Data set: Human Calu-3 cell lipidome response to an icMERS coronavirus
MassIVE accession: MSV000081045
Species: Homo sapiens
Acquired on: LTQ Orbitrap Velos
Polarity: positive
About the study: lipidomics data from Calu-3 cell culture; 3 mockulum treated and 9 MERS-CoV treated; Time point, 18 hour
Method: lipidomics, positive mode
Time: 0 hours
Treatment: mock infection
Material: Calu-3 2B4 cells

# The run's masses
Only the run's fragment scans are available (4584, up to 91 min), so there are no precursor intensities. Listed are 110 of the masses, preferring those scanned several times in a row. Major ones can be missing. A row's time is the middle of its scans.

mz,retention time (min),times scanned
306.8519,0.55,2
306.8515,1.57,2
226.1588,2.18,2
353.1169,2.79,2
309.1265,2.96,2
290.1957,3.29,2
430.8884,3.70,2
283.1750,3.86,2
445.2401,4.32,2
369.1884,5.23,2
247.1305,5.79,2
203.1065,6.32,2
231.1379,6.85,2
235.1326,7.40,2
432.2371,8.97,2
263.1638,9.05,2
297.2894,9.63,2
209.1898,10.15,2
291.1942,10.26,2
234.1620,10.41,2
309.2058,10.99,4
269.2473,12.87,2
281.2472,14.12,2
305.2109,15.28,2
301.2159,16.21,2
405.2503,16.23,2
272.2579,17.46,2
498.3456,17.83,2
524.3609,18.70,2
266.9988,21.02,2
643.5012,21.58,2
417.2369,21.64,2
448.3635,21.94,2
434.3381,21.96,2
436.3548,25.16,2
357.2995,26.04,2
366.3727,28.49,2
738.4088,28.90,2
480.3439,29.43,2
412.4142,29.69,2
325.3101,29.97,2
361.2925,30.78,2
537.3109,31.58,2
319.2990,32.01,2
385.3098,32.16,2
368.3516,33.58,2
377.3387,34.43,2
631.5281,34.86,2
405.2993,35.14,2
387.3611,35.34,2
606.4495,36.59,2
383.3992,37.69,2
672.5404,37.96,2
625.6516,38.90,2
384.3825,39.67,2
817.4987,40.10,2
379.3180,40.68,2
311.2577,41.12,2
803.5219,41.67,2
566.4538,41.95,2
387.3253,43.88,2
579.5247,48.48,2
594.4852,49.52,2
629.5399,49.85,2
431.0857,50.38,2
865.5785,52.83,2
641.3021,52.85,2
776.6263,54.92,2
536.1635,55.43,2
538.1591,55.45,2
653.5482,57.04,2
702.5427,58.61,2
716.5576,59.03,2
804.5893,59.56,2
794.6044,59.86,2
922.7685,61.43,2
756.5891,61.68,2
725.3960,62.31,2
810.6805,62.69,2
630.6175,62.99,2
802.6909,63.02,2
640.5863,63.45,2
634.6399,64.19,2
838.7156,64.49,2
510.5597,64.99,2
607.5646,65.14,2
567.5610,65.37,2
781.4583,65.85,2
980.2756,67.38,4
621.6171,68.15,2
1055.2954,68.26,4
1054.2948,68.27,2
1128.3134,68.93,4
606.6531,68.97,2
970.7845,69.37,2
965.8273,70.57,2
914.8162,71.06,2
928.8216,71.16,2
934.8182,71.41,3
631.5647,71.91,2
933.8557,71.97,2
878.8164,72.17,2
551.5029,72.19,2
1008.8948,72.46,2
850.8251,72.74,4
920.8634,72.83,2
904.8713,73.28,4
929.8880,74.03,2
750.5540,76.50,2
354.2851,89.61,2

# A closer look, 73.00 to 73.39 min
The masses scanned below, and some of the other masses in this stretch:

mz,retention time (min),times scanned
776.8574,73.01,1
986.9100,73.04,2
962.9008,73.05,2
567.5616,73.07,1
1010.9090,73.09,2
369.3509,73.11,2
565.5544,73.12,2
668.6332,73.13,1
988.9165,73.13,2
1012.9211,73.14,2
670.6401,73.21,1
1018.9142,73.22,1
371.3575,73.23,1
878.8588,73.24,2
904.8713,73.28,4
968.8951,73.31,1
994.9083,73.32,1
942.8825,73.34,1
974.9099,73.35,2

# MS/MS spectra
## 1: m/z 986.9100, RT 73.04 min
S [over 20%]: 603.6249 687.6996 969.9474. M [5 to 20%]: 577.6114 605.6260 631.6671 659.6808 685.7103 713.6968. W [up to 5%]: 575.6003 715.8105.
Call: Tentative composition C63H120NO6+.
Assigned peaks: m/z 687.6996 C47H91O2+

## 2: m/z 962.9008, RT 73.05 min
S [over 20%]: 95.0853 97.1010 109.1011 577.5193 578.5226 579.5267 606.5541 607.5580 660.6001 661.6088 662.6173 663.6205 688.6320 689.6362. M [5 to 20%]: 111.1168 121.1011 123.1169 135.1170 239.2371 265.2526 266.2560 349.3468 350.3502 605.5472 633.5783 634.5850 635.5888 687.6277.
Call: Tentative composition C61H118NO6+. What was isolated is the M+2 isotope of that ion.

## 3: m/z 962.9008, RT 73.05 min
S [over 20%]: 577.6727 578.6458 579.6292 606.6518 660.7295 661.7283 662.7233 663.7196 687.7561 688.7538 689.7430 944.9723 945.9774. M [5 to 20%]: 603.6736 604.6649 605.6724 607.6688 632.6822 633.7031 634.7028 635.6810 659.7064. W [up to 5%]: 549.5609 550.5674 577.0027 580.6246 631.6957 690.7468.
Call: Tentative composition C61H118NO6+. What was isolated is the M+2 isotope of that ion.

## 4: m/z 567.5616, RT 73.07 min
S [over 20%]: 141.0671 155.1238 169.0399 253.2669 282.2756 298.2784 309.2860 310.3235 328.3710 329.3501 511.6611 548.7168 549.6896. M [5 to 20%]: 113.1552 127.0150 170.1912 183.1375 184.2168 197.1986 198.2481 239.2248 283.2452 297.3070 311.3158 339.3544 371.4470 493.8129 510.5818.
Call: Tentative composition C39H71N2+. A better scan would help confirm this.

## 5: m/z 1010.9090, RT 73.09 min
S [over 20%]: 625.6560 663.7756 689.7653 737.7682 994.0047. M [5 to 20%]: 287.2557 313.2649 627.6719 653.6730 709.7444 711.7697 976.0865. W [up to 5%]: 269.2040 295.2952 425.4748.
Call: Composition C65H120NO6+; not identified further. A better scan would help confirm this.

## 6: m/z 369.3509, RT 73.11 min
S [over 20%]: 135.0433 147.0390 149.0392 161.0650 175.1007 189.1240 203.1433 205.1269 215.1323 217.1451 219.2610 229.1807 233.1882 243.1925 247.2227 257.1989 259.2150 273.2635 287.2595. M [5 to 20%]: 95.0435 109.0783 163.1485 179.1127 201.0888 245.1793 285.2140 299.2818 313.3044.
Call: Composition C27H45+; not identified further. A better scan would help confirm this. Much of the strong signal is not assigned to this ion.

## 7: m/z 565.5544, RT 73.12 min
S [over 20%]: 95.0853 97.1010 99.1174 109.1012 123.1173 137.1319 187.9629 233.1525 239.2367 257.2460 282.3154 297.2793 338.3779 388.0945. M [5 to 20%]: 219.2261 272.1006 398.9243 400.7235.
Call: Ranked ion formulas (unconfirmed): C37H73O3+, score 0.80. Top candidate: [M+H]+ of C37H72O3. If C37H73O3+: peaks explained: 297.2793 C19H37O2+, 239.2367 C16H31O+, 137.1319 C10H17+, 123.1173 C9H15+, 109.1012 C8H13+, 99.1174 C7H15+, 97.1010 C7H13+, 95.0853 C7H11+. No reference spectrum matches.

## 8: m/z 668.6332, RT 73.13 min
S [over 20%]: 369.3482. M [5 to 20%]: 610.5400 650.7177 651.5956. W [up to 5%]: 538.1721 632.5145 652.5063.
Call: Composition C45H82NO2+; not identified further.

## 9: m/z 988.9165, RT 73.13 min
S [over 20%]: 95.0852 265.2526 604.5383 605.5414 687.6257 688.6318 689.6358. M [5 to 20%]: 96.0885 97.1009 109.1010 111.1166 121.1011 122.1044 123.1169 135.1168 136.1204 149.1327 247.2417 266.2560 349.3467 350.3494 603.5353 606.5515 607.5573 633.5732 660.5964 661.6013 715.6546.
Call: Tentative composition C63H120NO6+. What was isolated is the M+2 isotope of that ion.

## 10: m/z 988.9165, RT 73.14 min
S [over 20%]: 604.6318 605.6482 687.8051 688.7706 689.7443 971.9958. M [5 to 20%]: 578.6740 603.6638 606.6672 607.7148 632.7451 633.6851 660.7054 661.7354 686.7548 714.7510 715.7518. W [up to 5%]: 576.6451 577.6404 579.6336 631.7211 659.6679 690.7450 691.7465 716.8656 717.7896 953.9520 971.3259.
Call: Tentative composition C63H120NO6+. What was isolated is the M+2 isotope of that ion.

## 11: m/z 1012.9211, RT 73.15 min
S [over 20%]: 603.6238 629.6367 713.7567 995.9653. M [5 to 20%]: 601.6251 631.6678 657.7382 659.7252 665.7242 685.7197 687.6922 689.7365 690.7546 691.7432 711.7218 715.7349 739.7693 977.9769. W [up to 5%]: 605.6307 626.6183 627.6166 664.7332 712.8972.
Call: Tentative composition C65H120NO6+. What was isolated is the M+2 isotope of that ion.

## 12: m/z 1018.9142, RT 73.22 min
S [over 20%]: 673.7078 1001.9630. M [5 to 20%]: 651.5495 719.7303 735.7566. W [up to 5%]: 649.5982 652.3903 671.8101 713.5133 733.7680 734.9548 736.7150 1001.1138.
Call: Tentative composition C67H120NO5+. A better scan would help confirm this. Estimated probability 0.70.
Assigned peaks: m/z 735.7566 C49H99O3+ | m/z 719.7303 C51H93N+•

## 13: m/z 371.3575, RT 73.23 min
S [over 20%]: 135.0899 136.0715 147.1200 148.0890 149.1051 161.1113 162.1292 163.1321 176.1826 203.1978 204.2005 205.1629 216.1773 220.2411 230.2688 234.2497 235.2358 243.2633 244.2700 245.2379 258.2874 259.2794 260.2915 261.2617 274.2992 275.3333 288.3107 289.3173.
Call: Fragments with one fitting formula: 163.1321 C8H19O3+. No confident formula. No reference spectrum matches.

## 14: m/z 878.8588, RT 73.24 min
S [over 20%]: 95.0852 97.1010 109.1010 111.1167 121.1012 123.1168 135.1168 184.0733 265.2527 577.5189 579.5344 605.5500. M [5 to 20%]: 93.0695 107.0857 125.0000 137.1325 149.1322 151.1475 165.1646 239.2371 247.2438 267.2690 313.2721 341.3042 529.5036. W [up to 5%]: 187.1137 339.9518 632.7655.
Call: Fragments with one fitting formula: 151.1475 C11H19+, 149.1322 C11H17+, 137.1325 C10H17+, 135.1168 C10H15+, 123.1168 C9H15+, 121.1012 C9H13+, 111.1167 C8H15+, 109.1010 C8H13+, 107.0857 C8H11+, 97.1010 C7H13+, 95.0852 C7H11+, 93.0695 C7H9+. No confident formula. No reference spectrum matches.

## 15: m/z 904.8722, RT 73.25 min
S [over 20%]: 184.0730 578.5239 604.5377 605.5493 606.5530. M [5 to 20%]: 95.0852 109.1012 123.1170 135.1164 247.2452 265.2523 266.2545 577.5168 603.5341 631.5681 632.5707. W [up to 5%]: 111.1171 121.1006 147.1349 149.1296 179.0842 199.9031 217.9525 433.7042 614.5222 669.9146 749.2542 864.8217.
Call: Tentative composition C58H114NO5+. A better scan would help confirm this.

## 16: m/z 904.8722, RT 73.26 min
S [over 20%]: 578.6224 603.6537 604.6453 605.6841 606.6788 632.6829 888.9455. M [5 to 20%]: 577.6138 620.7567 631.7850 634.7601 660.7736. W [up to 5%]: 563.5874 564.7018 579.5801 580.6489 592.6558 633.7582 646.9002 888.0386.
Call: Tentative composition C58H114NO5+. A better scan would help confirm this.

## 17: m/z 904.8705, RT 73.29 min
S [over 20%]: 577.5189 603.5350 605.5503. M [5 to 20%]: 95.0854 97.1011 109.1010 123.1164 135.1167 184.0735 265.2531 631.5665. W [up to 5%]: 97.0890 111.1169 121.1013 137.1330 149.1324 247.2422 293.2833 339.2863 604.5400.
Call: Tentative composition C58H114NO5+.
Assigned peaks: m/z 605.5503 C39H73O4+ | m/z 577.5189 C37H69O4+ | m/z 265.2531 C18H33O+ | m/z 135.1167 C10H15+ | m/z 123.1164 C9H15+ | m/z 121.1013 C9H13+ | m/z 109.1010 C8H13+ | m/z 97.1011 C7H13+ | m/z 95.0854 C7H11+

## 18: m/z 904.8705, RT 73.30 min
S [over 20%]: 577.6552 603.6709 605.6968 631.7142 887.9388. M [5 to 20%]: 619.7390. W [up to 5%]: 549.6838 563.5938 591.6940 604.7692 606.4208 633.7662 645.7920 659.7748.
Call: Tentative composition C58H114NO5+. A better scan would help confirm this.

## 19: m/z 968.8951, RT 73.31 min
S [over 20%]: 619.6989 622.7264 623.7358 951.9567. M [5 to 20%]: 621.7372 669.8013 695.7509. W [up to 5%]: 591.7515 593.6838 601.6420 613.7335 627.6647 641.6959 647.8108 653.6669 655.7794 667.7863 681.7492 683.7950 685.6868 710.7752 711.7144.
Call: Tentative composition C63H118NO5+. A better scan would help confirm this. Much of the strong signal is not assigned to this ion.

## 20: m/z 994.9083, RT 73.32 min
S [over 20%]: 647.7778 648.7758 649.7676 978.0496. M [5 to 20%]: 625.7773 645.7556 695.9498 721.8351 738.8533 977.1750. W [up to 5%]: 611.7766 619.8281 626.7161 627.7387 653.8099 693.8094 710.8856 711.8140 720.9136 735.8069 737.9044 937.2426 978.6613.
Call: Tentative composition C65H118NO5+. What was isolated is the M+2 isotope of that ion.

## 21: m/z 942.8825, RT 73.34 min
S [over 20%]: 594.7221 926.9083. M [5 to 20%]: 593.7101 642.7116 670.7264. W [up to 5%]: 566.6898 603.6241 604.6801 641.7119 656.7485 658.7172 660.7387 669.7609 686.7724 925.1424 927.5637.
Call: Tentative composition C61H116NO5+. A better scan would help confirm this. Much of the strong signal is not assigned to this ion.

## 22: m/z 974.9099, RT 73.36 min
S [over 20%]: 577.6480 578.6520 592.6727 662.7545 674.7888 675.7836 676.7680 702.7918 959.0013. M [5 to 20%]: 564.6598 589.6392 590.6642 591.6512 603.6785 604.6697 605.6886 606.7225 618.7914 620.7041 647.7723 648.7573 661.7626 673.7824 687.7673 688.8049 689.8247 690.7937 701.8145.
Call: Tentative composition C62H120NO6+.

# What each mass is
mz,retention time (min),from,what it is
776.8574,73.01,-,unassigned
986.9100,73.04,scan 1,tentatively C63H120NO6+
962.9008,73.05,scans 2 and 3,perhaps an isotope peak of C61H118NO6+
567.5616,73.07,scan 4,tentatively C39H71N2+
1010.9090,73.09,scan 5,probably C65H120NO6+
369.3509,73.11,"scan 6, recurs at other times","probably C27H45+ (the spectrum may be mixed) (perhaps background, or a peak's tail)"
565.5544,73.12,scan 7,unassigned
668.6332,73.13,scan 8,probably C45H82NO2+
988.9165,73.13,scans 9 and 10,perhaps an isotope peak of C63H120NO6+
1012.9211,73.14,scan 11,perhaps an isotope peak of C65H120NO6+
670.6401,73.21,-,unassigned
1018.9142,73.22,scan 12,tentatively C67H120NO5+
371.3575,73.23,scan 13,unassigned
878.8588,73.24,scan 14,unassigned
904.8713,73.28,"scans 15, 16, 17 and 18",tentatively C58H114NO5+
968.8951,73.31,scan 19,tentatively C63H118NO5+ (the spectrum may be mixed)
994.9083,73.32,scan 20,perhaps an isotope peak of C65H118NO5+
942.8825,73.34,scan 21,tentatively C61H116NO5+ (the spectrum may be mixed)
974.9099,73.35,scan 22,tentatively C62H120NO6+